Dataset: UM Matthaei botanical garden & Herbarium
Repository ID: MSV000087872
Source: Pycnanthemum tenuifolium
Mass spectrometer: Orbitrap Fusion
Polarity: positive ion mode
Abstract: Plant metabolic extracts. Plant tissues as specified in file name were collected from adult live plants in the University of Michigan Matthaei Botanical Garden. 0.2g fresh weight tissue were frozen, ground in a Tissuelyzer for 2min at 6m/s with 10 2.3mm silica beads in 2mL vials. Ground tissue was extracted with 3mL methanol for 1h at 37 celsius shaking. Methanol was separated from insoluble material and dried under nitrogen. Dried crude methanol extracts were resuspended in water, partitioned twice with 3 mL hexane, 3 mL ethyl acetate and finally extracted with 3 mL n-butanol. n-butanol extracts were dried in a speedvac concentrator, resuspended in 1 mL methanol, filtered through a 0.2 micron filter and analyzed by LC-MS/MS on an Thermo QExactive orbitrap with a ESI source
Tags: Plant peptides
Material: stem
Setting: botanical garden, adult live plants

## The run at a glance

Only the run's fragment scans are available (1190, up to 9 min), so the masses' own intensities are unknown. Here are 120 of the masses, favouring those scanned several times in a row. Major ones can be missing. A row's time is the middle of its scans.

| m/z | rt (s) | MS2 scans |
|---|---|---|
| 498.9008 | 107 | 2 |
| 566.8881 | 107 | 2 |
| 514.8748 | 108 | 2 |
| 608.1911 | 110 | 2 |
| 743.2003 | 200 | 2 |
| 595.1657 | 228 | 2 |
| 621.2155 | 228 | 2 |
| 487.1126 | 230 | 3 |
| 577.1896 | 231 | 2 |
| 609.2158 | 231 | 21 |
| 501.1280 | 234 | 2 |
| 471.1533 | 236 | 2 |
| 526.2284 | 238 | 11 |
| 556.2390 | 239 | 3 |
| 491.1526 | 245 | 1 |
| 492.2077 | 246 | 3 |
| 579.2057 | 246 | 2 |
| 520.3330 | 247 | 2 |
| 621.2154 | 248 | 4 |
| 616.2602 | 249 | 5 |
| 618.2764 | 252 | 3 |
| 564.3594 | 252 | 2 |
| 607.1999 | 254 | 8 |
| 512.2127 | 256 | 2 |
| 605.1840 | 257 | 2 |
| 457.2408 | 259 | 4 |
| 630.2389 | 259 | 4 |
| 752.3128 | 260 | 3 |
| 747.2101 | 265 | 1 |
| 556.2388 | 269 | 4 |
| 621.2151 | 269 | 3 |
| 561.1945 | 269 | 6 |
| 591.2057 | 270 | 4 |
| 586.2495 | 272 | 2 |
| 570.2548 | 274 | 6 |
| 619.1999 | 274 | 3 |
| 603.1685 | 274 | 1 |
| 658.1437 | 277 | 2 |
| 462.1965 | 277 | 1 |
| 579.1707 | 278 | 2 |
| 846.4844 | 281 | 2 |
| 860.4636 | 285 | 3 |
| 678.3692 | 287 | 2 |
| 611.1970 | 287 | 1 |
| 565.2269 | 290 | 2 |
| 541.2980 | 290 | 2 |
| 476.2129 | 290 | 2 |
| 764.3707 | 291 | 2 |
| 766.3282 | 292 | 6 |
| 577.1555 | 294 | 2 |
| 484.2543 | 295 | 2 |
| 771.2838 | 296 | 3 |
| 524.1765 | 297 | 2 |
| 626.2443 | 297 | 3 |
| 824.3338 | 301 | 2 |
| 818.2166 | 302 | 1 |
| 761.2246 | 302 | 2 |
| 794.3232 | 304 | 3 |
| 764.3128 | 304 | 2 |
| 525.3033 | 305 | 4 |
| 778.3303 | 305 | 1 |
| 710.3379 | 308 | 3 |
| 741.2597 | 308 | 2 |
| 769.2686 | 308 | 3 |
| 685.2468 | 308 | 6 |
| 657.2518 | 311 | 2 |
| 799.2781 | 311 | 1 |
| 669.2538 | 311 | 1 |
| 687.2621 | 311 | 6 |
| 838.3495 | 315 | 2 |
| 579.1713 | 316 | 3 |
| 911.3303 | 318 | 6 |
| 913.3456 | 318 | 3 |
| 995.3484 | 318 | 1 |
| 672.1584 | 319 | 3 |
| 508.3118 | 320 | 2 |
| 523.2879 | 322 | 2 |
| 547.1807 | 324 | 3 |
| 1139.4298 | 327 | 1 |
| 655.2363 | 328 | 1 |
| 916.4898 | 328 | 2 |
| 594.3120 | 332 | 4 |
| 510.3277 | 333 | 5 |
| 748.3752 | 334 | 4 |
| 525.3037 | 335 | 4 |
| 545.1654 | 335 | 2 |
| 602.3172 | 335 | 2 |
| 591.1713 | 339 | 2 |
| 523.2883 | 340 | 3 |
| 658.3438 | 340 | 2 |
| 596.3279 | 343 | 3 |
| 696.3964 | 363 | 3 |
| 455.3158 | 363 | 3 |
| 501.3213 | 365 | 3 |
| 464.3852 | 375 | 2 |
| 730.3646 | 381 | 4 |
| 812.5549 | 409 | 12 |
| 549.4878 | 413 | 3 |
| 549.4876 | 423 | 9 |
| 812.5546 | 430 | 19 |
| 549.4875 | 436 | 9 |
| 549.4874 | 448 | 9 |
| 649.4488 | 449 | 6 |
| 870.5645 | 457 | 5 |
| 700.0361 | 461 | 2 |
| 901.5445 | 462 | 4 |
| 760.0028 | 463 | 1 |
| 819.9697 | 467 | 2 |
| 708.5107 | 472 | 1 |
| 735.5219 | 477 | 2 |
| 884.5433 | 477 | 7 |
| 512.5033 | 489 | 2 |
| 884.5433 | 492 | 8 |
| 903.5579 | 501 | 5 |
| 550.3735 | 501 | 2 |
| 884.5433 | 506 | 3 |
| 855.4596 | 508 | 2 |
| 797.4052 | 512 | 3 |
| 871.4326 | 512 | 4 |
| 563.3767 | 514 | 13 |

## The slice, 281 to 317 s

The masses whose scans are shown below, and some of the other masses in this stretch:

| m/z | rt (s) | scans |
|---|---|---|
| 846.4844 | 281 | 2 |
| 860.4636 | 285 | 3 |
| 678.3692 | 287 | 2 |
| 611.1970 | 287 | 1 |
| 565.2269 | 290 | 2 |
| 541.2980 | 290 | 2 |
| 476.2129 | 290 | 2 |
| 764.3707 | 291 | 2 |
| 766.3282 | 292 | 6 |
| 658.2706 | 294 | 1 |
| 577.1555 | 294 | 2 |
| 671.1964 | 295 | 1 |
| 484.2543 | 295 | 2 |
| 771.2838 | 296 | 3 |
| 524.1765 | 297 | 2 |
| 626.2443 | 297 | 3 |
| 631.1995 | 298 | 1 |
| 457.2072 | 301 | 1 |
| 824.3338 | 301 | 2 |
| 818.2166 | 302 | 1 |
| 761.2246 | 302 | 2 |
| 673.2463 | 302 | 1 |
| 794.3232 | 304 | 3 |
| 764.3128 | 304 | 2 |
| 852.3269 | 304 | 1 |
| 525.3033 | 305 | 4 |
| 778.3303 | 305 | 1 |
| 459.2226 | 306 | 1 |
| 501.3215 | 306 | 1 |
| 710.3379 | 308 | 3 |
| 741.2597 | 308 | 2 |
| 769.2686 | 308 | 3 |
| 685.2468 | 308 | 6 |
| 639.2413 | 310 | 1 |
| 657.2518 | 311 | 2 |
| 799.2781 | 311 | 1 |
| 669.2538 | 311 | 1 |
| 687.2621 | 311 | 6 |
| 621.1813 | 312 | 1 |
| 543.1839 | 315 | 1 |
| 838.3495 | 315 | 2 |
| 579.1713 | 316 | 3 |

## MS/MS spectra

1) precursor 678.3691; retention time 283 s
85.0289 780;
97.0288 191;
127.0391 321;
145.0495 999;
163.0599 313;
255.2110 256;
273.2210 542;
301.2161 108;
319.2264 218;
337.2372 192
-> C32H56NO14+; most likely C32H52O14 as [M+NH4]+. No structure assigned. Class: Prenol lipids.
Annotated peaks:
- m/z 85.0289 C4H5O2+
- m/z 97.0288 C5H5O2+
- m/z 127.0391 C6H7O3+
- m/z 145.0495 C6H9O4+
- m/z 163.0599 C6H11O5+
- m/z 255.2110 C19H27+
- m/z 273.2210 C19H29O+
- m/z 301.2161 C20H29O2+
- m/z 319.2264 C20H31O3+
- m/z 337.2372 C20H33O4+
Structure candidates for C32H52O14 [M+NH4]+, most likely first:
- CC1(C(=O)OC2OC(COC3OC(CO)C(O)C(O)C3O)C(O)C(O)C2O)CCCC2(C)C3CCC4CC3(CCC12)CC4(O)CO: 23%
- CC1(C(=O)OC2OC(CO)C(O)C(O)C2OC2OC(CO)C(O)C(O)C2O)CCCC2(C)C3CCC4CC3(CCC12)CC4(O)CO (in silico): 7%
- CC1(C(=O)OC2OC(CO)C(O)C(O)C2O)CCCC2(C)C3CCC4CC3(CCC12)CC4(CO)OC1OC(CO)C(O)C(O)C1O: 4%
- none of these: 66%

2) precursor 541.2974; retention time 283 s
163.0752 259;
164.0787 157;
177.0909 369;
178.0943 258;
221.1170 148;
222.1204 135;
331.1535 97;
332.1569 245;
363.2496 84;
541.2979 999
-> Tentative composition C26H46NaO10+. A better scan would help confirm this.

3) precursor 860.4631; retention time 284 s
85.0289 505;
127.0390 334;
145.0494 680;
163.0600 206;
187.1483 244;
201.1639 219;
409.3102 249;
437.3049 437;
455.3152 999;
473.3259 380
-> C42H70NO17+; most likely C42H66O17 as [M+NH4]+. No structure assigned. Class: Prenol lipids.
Annotated peaks:
- m/z 85.0289 C4H5O2+
- m/z 127.0390 C6H7O3+
- m/z 145.0494 C6H9O4+
- m/z 163.0600 C6H11O5+
- m/z 187.1483 C14H19+
- m/z 201.1639 C15H21+
- m/z 409.3102 C28H41O2+
- m/z 437.3049 C29H41O3+
- m/z 455.3152 C29H43O4+
- m/z 473.3259 C29H45O5+

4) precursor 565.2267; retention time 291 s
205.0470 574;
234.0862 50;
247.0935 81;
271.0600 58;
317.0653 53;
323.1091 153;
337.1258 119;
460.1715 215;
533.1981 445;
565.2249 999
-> Tentative composition C26H38NaO12+. A better scan would help confirm this.
Annotated peaks:
- m/z 205.0470 C9H10NaO4+
- m/z 247.0935 C12H16NaO4+
- m/z 271.0600 C15H11O5+
- m/z 323.1091 C14H20NaO7+
- m/z 337.1258 C15H22NaO7+
- m/z 533.1981 C25H34NaO11+
- m/z 565.2249 precursor

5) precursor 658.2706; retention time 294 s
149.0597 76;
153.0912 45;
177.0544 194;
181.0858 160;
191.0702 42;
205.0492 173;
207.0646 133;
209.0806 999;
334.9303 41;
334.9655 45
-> C30H44NO15+; most likely C30H40O15 as [M+NH4]+. No structure assigned.
Annotated peaks:
- m/z 149.0597 C9H9O2+
- m/z 153.0912 C9H13O2+
- m/z 177.0544 C10H9O3+
- m/z 181.0858 C10H13O3+
- m/z 191.0702 C11H11O3+
- m/z 205.0492 C11H9O4+
- m/z 207.0646 C11H11O4+
- m/z 209.0806 C11H13O4+

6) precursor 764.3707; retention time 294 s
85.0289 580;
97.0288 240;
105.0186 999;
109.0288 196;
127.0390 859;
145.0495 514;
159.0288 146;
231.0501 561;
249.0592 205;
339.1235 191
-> C35H58NO17+; most likely C35H54O17 as [M+NH4]+. No structure assigned. Class: Prenol lipids.
Annotated peaks:
- m/z 85.0289 C4H5O2+
- m/z 97.0288 C5H5O2+
- m/z 105.0186 C3H5O4+
- m/z 109.0288 C6H5O2+
- m/z 127.0390 C6H7O3+
- m/z 145.0495 C6H9O4+
- m/z 159.0288 C6H7O5+
- m/z 231.0501 C9H11O7+
- m/z 339.1235 C20H19O5+

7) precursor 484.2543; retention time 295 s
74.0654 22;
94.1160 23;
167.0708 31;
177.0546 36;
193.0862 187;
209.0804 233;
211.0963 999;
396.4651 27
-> C24H38NO9+; most likely C24H34O9 as [M+NH4]+. No structure assigned.
Annotated peaks:
- m/z 193.0862 C11H13O3+
- m/z 209.0804 C11H13O4+
- m/z 211.0963 C11H15O4+

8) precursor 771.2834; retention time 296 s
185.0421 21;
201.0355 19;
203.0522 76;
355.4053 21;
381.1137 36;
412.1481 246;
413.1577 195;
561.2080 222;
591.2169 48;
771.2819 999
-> C37H48NaO16+; most likely C37H48O16 as [M+Na]+. No structure assigned.
Annotated peaks:
- m/z 185.0421 C6H10NaO5+
- m/z 203.0522 C6H12NaO6+
- m/z 381.1137 C25H17O4+
- m/z 413.1577 C21H26NaO7+
- m/z 561.2080 C30H34NaO9+
- m/z 771.2819 precursor
Structure candidates for C37H48O16 [M+Na]+, most likely first:
- COc1cc(C(OC2OC(CO)C(O)C(O)C2O)C(CO)Oc2c(OC)cc(C3Oc4c(OC)cc(CCCO)cc4C3CO)cc2OC)ccc1O (in silico): 11%
- COc1cc(C(O)C(COC2OC(CO)C(O)C(O)C2O)Oc2c(OC)cc(C3Oc4c(OC)cc(CCCO)cc4C3CO)cc2OC)ccc1O (in silico): 4%
- COc1cc(CC2COC(c3cc(OC)c(OC(CO)C(OC4OC(CO)C(O)C(O)C4O)c4ccc(O)c(OC)c4)c(OC)c3)C2CO)ccc1O (in silico): 3%
- none of these: 82%

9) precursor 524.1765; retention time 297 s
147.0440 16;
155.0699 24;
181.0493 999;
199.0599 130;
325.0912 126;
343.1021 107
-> C24H30NO12+; most likely C24H26O12 as [M+NH4]+. No structure assigned. Class: Tannins.
Annotated peaks:
- m/z 181.0493 C9H9O4+
- m/z 199.0599 C9H11O5+
- m/z 325.0912 C15H17O8+
- m/z 343.1021 C15H19O9+
Structure candidates for C24H26O12 [M+NH4]+, most likely first:
- COc1cc(C(=O)OCC2OC(Oc3ccccc3C=CC(=O)O)C(O)C(O)C2O)cc(OC)c1O (in silico): 13%
- none of these: 87%

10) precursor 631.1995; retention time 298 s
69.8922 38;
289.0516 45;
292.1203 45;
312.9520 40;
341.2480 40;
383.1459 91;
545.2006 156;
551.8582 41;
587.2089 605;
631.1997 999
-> C29H36NaO14+; most likely C29H36O14 as [M+Na]+. No structure assigned.
Annotated peaks:
- m/z 341.2480 C23H33O2+
- m/z 383.1459 C20H24NaO6+
- m/z 545.2006 C26H34NaO11+
- m/z 587.2089 C28H36NaO12+
- m/z 631.1997 precursor

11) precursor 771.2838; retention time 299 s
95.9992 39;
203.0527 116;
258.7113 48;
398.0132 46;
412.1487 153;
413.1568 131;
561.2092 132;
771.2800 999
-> C37H48NaO16+; most likely C37H48O16 as [M+Na]+. No structure assigned.
Annotated peaks:
- m/z 203.0527 C6H12NaO6+
- m/z 398.0132 C15H10O13+•
- m/z 412.1487 C21H25NaO7+•
- m/z 413.1568 C21H26NaO7+
- m/z 561.2092 C30H34NaO9+
- m/z 771.2800 precursor
Structure candidates for C37H48O16 [M+Na]+, most likely first:
- COc1cc(C(OC2OC(CO)C(O)C(O)C2O)C(CO)Oc2c(OC)cc(C3Oc4c(OC)cc(CCCO)cc4C3CO)cc2OC)ccc1O (in silico): 11%
- COc1cc(C(O)C(COC2OC(CO)C(O)C(O)C2O)Oc2c(OC)cc(C3Oc4c(OC)cc(CCCO)cc4C3CO)cc2OC)ccc1O (in silico): 4%
- COc1cc(CC2COC(c3cc(OC)c(OC(CO)C(OC4OC(CO)C(O)C(O)C4O)c4ccc(O)c(OC)c4)c(OC)c3)C2CO)ccc1O (in silico): 3%
- none of these: 82%

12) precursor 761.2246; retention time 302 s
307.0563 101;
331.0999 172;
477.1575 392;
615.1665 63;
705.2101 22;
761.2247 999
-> C34H42NaO18+; most likely C34H42O18 as [M+Na]+. No structure assigned.
Annotated peaks:
- m/z 331.0999 C12H20NaO9+
- m/z 477.1575 C18H30NaO13+
- m/z 615.1665 C28H32NaO14+
- m/z 761.2247 precursor
Structure candidates for C34H42O18 [M+Na]+, most likely first:
- COc1ccc(-c2cc(=O)c3c(O)cc(OC4OC(COC5OC(C)C(O)C(O)C5O)C(O)C(O)C4OC4OC(C)C(O)C(O)C4O)cc3o2)cc1: 7%
- CC1OC(OCC2OC(OC3=C(c4ccc(O)cc4)Cc4cc(O)cc(O)c4C3=O)C(OC3OC(C)C(O)C(O)C3O)C(O)C2O)C(O)C(O)C1O: 5%
- COc1c(OC2OC(COC3OC(C)C(OC4OC(C)C(O)C(O)C4O)C(O)C3O)C(O)C(O)C2O)ccc2c(=O)c(O)c(-c3ccccc3)oc12: 5%
- COc1cc(O)c2c(=O)cc(-c3ccc(OC4OC(COC5OC(C)C(O)C(O)C5O)C(O)C(O)C4OC4OC(C)C(O)C(O)C4O)cc3)oc2c1: 5%
- none of these: 78%

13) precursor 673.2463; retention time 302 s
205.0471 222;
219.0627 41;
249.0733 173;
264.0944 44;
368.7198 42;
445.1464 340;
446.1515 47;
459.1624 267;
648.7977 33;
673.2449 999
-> Tentative composition C32H42NaO14+.
Annotated peaks:
- m/z 205.0471 C9H10NaO4+
- m/z 219.0627 C10H12NaO4+
- m/z 249.0733 C11H14NaO5+
- m/z 264.0944 C21H12+•
- m/z 445.1464 C21H26NaO9+
- m/z 459.1624 C22H28NaO9+
- m/z 673.2449 precursor

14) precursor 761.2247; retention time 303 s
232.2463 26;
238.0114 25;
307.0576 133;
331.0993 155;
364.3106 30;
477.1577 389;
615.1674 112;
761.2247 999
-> C34H42NaO18+; most likely C34H42O18 as [M+Na]+. No structure assigned.
Annotated peaks:
- m/z 307.0576 C16H12NaO5+
- m/z 331.0993 C12H20NaO9+
- m/z 477.1577 C18H30NaO13+
- m/z 615.1674 C28H32NaO14+
- m/z 761.2247 precursor
Structure candidates for C34H42O18 [M+Na]+, most likely first:
- COc1ccc(-c2cc(=O)c3c(O)cc(OC4OC(COC5OC(C)C(O)C(O)C5O)C(O)C(O)C4OC4OC(C)C(O)C(O)C4O)cc3o2)cc1: 7%
- CC1OC(OCC2OC(OC3=C(c4ccc(O)cc4)Cc4cc(O)cc(O)c4C3=O)C(OC3OC(C)C(O)C(O)C3O)C(O)C2O)C(O)C(O)C1O: 5%
- COc1c(OC2OC(COC3OC(C)C(OC4OC(C)C(O)C(O)C4O)C(O)C3O)C(O)C(O)C2O)ccc2c(=O)c(O)c(-c3ccccc3)oc12: 5%
- COc1cc(O)c2c(=O)cc(-c3ccc(OC4OC(COC5OC(C)C(O)C(O)C5O)C(O)C(O)C4OC4OC(C)C(O)C(O)C4O)cc3)oc2c1: 5%
- none of these: 78%

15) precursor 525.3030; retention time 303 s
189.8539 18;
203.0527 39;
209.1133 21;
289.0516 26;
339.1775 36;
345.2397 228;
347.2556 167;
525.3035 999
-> C26H46NaO9+; most likely C26H46O9 as [M+Na]+. No structure assigned.
Annotated peaks:
- m/z 203.0527 C6H12NaO6+
- m/z 339.1775 C16H28NaO6+
- m/z 345.2397 C20H34NaO3+
- m/z 347.2556 C20H36NaO3+
- m/z 525.3035 precursor

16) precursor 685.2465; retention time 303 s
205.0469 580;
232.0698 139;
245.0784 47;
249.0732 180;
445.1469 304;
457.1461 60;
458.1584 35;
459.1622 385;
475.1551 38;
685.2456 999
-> C33H42NaO14+; most likely C33H42O14 as [M+Na]+. No structure assigned.
Annotated peaks:
- m/z 205.0469 C9H10NaO4+
- m/z 232.0698 C11H13NaO4+•
- m/z 245.0784 C12H14NaO4+
- m/z 249.0732 C11H14NaO5+
- m/z 445.1469 C21H26NaO9+
- m/z 457.1461 C22H26NaO9+
- m/z 459.1622 C22H28NaO9+
- m/z 685.2456 precursor

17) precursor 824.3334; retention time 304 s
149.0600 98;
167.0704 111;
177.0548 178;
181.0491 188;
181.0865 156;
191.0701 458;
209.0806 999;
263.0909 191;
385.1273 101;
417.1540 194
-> C39H54NO18+; most likely C39H50O18 as [M+NH4]+. No structure assigned. Class: Lignan glycosides.
Annotated peaks:
- m/z 149.0600 C9H9O2+
- m/z 167.0704 C9H11O3+
- m/z 177.0548 C10H9O3+
- m/z 181.0491 C9H9O4+
- m/z 181.0865 C10H13O3+
- m/z 191.0701 C11H11O3+
- m/z 209.0806 C11H13O4+
- m/z 263.0909 C14H15O5+
- m/z 385.1273 C21H21O7+
- m/z 417.1540 C22H25O8+
Structure candidates for C39H50O18 [M+NH4]+, most likely first:
- COc1cc(C2OCC3C(c4cc(OC)c(OC(CO)C(O)c5cc(OC)c(OC6OC(CO)C(O)C(O)C6O)c(OC)c5)c(OC)c4)OCC23)cc(OC)c1O: 9%
- COc1cc(C(O)C(CO)Oc2c(OC)cc(C3OCC4C(c5cc(OC)c(OC6OC(CO)C(O)C(O)C6O)c(OC)c5)OCC34)cc2OC)cc(OC)c1O: 7%
- none of these: 84%

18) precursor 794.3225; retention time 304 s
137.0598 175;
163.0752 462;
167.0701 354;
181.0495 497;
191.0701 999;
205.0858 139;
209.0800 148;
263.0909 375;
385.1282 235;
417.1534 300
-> C38H52NO17+; most likely C38H48O17 as [M+NH4]+. No structure assigned. Class: Lignan glycosides.
Annotated peaks:
- m/z 137.0598 C8H9O2+
- m/z 163.0752 C10H11O2+
- m/z 167.0701 C9H11O3+
- m/z 181.0495 C9H9O4+
- m/z 191.0701 C11H11O3+
- m/z 205.0858 C12H13O3+
- m/z 209.0800 C11H13O4+
- m/z 263.0909 C14H15O5+
- m/z 385.1282 C21H21O7+
- m/z 417.1534 C22H25O8+

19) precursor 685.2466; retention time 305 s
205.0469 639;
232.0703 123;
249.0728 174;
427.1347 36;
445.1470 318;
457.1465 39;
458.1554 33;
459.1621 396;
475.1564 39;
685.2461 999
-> C33H42NaO14+; most likely C33H42O14 as [M+Na]+. No structure assigned.
Annotated peaks:
- m/z 205.0469 C9H10NaO4+
- m/z 232.0703 C11H13NaO4+•
- m/z 249.0728 C11H14NaO5+
- m/z 427.1347 C21H24NaO8+
- m/z 445.1470 C21H26NaO9+
- m/z 457.1465 C22H26NaO9+
- m/z 459.1621 C22H28NaO9+
- m/z 475.1564 C22H28NaO10+
- m/z 685.2461 precursor

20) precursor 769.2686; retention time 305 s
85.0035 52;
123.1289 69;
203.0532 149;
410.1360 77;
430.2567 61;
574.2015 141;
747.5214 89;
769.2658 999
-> C37H46NaO16+; most likely C37H46O16 as [M+Na]+. No structure assigned. Class: Lignan glycosides. A better scan would help confirm this.
Annotated peaks:
- m/z 203.0532 C6H12NaO6+
- m/z 430.2567 C22H38O8+•
- m/z 574.2015 C27H35NaO12+•
- m/z 769.2658 precursor

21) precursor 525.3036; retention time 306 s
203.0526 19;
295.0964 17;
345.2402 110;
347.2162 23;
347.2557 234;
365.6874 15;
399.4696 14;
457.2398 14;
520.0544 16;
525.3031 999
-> C26H46NaO9+; most likely C26H46O9 as [M+Na]+. No structure assigned.
Annotated peaks:
- m/z 203.0526 C6H12NaO6+
- m/z 345.2402 C20H34NaO3+
- m/z 347.2557 C20H36NaO3+
- m/z 457.2398 C21H38NaO9+
- m/z 525.3031 precursor

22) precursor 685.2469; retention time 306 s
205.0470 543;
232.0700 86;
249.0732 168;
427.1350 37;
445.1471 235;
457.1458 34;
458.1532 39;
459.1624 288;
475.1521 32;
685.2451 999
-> C33H42NaO14+; most likely C33H42O14 as [M+Na]+. No structure assigned.
Annotated peaks:
- m/z 205.0470 C9H10NaO4+
- m/z 232.0700 C11H13NaO4+•
- m/z 249.0732 C11H14NaO5+
- m/z 427.1350 C21H24NaO8+
- m/z 445.1471 C21H26NaO9+
- m/z 457.1458 C22H26NaO9+
- m/z 459.1624 C22H28NaO9+
- m/z 685.2451 precursor

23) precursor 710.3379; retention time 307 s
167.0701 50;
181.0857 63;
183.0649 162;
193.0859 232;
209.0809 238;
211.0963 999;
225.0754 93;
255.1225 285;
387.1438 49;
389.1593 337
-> Candidate ion formulas, none certain: C35H52NO14+ 0.55. The first would be C35H48O14 as [M+NH4]+. Under C35H52NO14+: fragments: 389.1593 C21H25O7+, 387.1438 C21H23O7+, 255.1225 C13H19O5+, 225.0754 C11H13O5+, 211.0963 C11H15O4+, 209.0809 C11H13O4+, 193.0859 C11H13O3+, 183.0649 C9H11O4+, 181.0857 C10H13O3+, 167.0701 C9H11O3+.

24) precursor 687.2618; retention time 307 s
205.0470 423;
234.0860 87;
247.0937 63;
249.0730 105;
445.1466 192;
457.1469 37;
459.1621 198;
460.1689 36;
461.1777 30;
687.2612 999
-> C33H44NaO14+; most likely C33H44O14 as [M+Na]+. No structure assigned.
Annotated peaks:
- m/z 205.0470 C9H10NaO4+
- m/z 234.0860 C11H15NaO4+•
- m/z 247.0937 C12H16NaO4+
- m/z 249.0730 C11H14NaO5+
- m/z 445.1466 C21H26NaO9+
- m/z 457.1469 C22H26NaO9+
- m/z 459.1621 C22H28NaO9+
- m/z 461.1777 C22H30NaO9+
- m/z 687.2612 precursor

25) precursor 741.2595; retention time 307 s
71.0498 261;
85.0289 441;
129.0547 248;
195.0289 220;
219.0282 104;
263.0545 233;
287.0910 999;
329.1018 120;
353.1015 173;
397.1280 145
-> C34H45O18+; most likely C34H44O18 as [M+H]+. No structure assigned.
Annotated peaks:
- m/z 71.0498 C4H7O+
- m/z 85.0289 C4H5O2+
- m/z 129.0547 C6H9O3+
- m/z 195.0289 C9H7O5+
- m/z 219.0282 C11H7O5+
- m/z 263.0545 C13H11O6+
- m/z 287.0910 C16H15O5+
- m/z 329.1018 C18H17O6+
- m/z 353.1015 C20H17O6+
- m/z 397.1280 C22H21O7+

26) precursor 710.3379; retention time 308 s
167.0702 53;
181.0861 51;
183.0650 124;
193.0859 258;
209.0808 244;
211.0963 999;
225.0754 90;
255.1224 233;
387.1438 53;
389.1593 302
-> Candidate ion formulas, none certain: C35H52NO14+ 0.52. The first would be C35H48O14 as [M+NH4]+. Under C35H52NO14+: assigned product ions: 389.1593 C21H25O7+, 387.1438 C21H23O7+, 255.1224 C13H19O5+, 225.0754 C11H13O5+, 211.0963 C11H15O4+, 209.0808 C11H13O4+, 193.0859 C11H13O3+, 183.0650 C9H11O4+, 181.0861 C10H13O3+, 167.0702 C9H11O3+.

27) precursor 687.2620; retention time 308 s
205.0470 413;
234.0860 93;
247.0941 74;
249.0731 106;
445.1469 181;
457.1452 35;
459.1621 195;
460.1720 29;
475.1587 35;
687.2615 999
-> C33H44NaO14+; most likely C33H44O14 as [M+Na]+. No structure assigned.
Annotated peaks:
- m/z 205.0470 C9H10NaO4+
- m/z 234.0860 C11H15NaO4+•
- m/z 247.0941 C12H16NaO4+
- m/z 249.0731 C11H14NaO5+
- m/z 445.1469 C21H26NaO9+
- m/z 457.1452 C22H26NaO9+
- m/z 459.1621 C22H28NaO9+
- m/z 687.2615 precursor

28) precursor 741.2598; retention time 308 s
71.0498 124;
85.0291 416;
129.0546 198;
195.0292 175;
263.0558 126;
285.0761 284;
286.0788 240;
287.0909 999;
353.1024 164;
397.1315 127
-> C34H45O18+; most likely C34H44O18 as [M+H]+. No structure assigned.
Annotated peaks:
- m/z 71.0498 C4H7O+
- m/z 85.0291 C4H5O2+
- m/z 129.0546 C6H9O3+
- m/z 195.0292 C9H7O5+
- m/z 263.0558 C13H11O6+
- m/z 285.0761 C16H13O5+
- m/z 287.0909 C16H15O5+
- m/z 353.1024 C20H17O6+
Structure candidates for C34H44O18 [M+H]+, most likely first:
- COc1ccc(C2CC(=O)c3c(O)cc(OC4OC(COC5OC(C)C(O)C(O)C5O)C(O)C(O)C4OC4OC(C)C(O)C(O)C4O)cc3O2)cc1 (in silico): 12%
- none of these: 88%

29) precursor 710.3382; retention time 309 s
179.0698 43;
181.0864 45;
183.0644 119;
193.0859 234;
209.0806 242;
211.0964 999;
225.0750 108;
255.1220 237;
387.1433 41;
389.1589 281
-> Candidate ion formulas, none certain: C35H52NO14+ 0.48.

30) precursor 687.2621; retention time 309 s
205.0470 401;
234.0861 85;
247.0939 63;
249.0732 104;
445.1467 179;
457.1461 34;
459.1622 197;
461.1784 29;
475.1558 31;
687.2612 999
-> C33H44NaO14+; most likely C33H44O14 as [M+Na]+. No structure assigned.
Annotated peaks:
- m/z 205.0470 C9H10NaO4+
- m/z 234.0861 C11H15NaO4+•
- m/z 247.0939 C12H16NaO4+
- m/z 249.0732 C11H14NaO5+
- m/z 445.1467 C21H26NaO9+
- m/z 457.1461 C22H26NaO9+
- m/z 459.1622 C22H28NaO9+
- m/z 461.1784 C22H30NaO9+
- m/z 475.1558 C22H28NaO10+
- m/z 687.2612 precursor

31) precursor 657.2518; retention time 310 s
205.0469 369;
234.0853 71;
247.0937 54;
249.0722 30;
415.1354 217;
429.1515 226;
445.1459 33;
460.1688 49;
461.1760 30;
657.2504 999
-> C32H42NaO13+; most likely C32H42O13 as [M+Na]+. No structure assigned.
Annotated peaks:
- m/z 205.0469 C9H10NaO4+
- m/z 234.0853 C11H15NaO4+•
- m/z 247.0937 C12H16NaO4+
- m/z 415.1354 C20H24NaO8+
- m/z 429.1515 C21H26NaO8+
- m/z 445.1459 C21H26NaO9+
- m/z 460.1688 C22H29NaO9+•
- m/z 657.2504 precursor
Structure candidates for C32H42O13 [M+Na]+, most likely first:
- COc1cc(C(O)C(CO)Oc2c(OC)cc(C(O)C(CO)Oc3c(OC)cc(CCCO)cc3OC)cc2OC)ccc1O (in silico): 13%
- none of these: 87%

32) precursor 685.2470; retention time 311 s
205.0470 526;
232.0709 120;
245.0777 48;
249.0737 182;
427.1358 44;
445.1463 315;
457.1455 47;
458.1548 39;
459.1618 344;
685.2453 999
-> C33H42NaO14+; most likely C33H42O14 as [M+Na]+. No structure assigned.
Annotated peaks:
- m/z 205.0470 C9H10NaO4+
- m/z 232.0709 C11H13NaO4+•
- m/z 245.0777 C12H14NaO4+
- m/z 249.0737 C11H14NaO5+
- m/z 427.1358 C21H24NaO8+
- m/z 445.1463 C21H26NaO9+
- m/z 457.1455 C22H26NaO9+
- m/z 459.1618 C22H28NaO9+
- m/z 685.2453 precursor

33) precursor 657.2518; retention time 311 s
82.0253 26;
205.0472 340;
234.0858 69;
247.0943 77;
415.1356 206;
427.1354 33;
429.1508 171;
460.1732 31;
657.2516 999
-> C32H42NaO13+; most likely C32H42O13 as [M+Na]+. No structure assigned.
Annotated peaks:
- m/z 205.0472 C9H10NaO4+
- m/z 234.0858 C11H15NaO4+•
- m/z 247.0943 C12H16NaO4+
- m/z 415.1356 C20H24NaO8+
- m/z 427.1354 C21H24NaO8+
- m/z 429.1508 C21H26NaO8+
- m/z 657.2516 precursor
Structure candidates for C32H42O13 [M+Na]+, most likely first:
- COc1cc(C(O)C(CO)Oc2c(OC)cc(C(O)C(CO)Oc3c(OC)cc(CCCO)cc3OC)cc2OC)ccc1O (in silico): 13%
- none of these: 87%

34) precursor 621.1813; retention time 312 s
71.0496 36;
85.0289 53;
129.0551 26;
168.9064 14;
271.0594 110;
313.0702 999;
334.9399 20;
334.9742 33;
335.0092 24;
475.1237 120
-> C29H33O15+; most likely C29H32O15 as [M+H]+. No structure assigned.
Annotated peaks:
- m/z 85.0289 C4H5O2+
- m/z 271.0594 C15H11O5+
- m/z 313.0702 C17H13O6+
- m/z 475.1237 C23H23O11+
Structure candidates for C29H32O15 [M+H]+, most likely first:
- CC(=O)Oc1ccc(-c2cc(=O)c3c(O)cc(OC4OC(COC5OC(C)C(O)C(O)C5O)C(O)C(O)C4O)cc3o2)cc1 (in silico): 8%
- CC(=O)Oc1c(C)c(OC2OC(CO)C(O)C(O)C2OC2OC(C)C(O)C(O)C2O)cc2c1C(=O)c1ccc(O)cc1C2=O: 7%
- CC(=O)Oc1ccc(-c2coc3cc(OC4OC(COC5OC(C)C(O)C(O)C5O)C(O)C(O)C4O)cc(O)c3c2=O)cc1 (in silico): 5%
- none of these: 80%

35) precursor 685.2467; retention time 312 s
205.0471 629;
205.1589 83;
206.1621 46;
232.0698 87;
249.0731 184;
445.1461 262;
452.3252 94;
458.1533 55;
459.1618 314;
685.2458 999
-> C33H42NaO14+; most likely C33H42O14 as [M+Na]+. No structure assigned.
Annotated peaks:
- m/z 205.0471 C9H10NaO4+
- m/z 205.1589 C14H21O+
- m/z 232.0698 C11H13NaO4+•
- m/z 249.0731 C11H14NaO5+
- m/z 445.1461 C21H26NaO9+
- m/z 459.1618 C22H28NaO9+
- m/z 685.2458 precursor

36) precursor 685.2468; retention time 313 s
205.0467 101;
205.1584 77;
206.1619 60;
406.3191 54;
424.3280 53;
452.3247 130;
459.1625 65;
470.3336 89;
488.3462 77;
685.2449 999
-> The ion is C33H42NaO14+. A better scan would help confirm this.

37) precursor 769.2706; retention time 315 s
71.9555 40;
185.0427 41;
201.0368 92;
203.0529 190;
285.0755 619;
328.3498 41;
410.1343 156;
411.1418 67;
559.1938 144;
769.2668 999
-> C37H46NaO16+; most likely C37H46O16 as [M+Na]+. No structure assigned. Class: Lignan glycosides. A better scan would help confirm this.
Annotated peaks:
- m/z 185.0427 C6H10NaO5+
- m/z 201.0368 C6H10NaO6+
- m/z 203.0529 C6H12NaO6+
- m/z 285.0755 C16H13O5+
- m/z 411.1418 C21H24NaO7+
- m/z 559.1938 C30H32NaO9+
- m/z 769.2668 precursor

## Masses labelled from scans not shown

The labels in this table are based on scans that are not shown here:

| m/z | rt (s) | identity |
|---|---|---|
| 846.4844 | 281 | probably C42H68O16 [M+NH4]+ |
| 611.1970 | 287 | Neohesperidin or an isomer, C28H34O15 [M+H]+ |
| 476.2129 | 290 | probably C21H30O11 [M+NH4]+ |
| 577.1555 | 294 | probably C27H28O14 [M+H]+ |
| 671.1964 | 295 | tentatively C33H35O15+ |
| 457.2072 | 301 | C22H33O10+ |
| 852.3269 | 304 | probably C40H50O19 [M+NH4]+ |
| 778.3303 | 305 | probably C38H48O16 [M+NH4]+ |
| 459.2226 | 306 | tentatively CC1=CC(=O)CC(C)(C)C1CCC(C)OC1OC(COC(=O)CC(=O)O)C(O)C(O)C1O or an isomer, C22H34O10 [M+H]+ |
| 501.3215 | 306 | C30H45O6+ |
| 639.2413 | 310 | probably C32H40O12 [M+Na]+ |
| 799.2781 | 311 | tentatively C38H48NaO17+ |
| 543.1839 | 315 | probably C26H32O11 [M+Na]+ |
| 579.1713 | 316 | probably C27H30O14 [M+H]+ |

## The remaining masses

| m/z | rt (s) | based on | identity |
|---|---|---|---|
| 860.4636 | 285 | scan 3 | probably C42H66O17 [M+NH4]+ |
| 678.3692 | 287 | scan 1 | probably C32H52O14 [M+NH4]+ |
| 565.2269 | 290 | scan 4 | tentatively C26H38NaO12+ |
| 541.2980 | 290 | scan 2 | tentatively C26H46NaO10+ |
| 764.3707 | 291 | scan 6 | probably C35H54O17 [M+NH4]+ |
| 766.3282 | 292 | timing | probably [M+NH4]+ of the molecule that gives 771.2838 (C37H48O16) |
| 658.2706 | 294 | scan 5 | probably C30H40O15 [M+NH4]+ |
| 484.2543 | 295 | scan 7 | probably C24H34O9 [M+NH4]+ |
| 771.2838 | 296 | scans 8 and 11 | probably C37H48O16 [M+Na]+ |
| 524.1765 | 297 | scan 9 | probably C24H26O12 [M+NH4]+ |
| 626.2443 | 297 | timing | probably [M+NH4]+ of the molecule that gives 631.1995 (C29H36O14) |
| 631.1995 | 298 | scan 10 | probably C29H36O14 [M+Na]+ |
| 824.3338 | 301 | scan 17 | probably C39H50O18 [M+NH4]+ |
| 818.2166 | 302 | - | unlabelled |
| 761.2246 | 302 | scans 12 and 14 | probably C34H42O18 [M+Na]+ |
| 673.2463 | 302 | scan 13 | tentatively C32H42NaO14+ |
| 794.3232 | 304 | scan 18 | probably C38H48O17 [M+NH4]+ |
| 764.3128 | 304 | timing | probably [M+NH4]+ of the molecule that gives 769.2686 (C37H46O16) |
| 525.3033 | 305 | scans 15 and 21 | probably C26H46O9 [M+Na]+ |
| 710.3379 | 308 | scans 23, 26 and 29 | unlabelled |
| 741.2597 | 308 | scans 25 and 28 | probably C34H44O18 [M+H]+ |
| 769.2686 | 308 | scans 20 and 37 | probably C37H46O16 [M+Na]+ |
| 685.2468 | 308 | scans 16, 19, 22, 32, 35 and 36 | probably C33H42O14 [M+Na]+ |
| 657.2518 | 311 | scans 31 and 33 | probably C32H42O13 [M+Na]+ |
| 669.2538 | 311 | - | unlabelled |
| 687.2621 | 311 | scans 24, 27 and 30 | probably C33H44O14 [M+Na]+ |
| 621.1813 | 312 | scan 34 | probably C29H32O15 [M+H]+ |
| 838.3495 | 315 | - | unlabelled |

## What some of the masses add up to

- At 296 s, 2 masses probably come from one molecule, C37H48O16: 771.2838 [M+Na]+ and 766.3282 [M+NH4]+.
- At 298 s, 2 masses probably come from one molecule, C29H36O14: 631.1995 [M+Na]+ and 626.2443 [M+NH4]+.
- At 308 s, 2 masses probably come from one molecule, C37H46O16: 769.2686 [M+Na]+ and 764.3128 [M+NH4]+.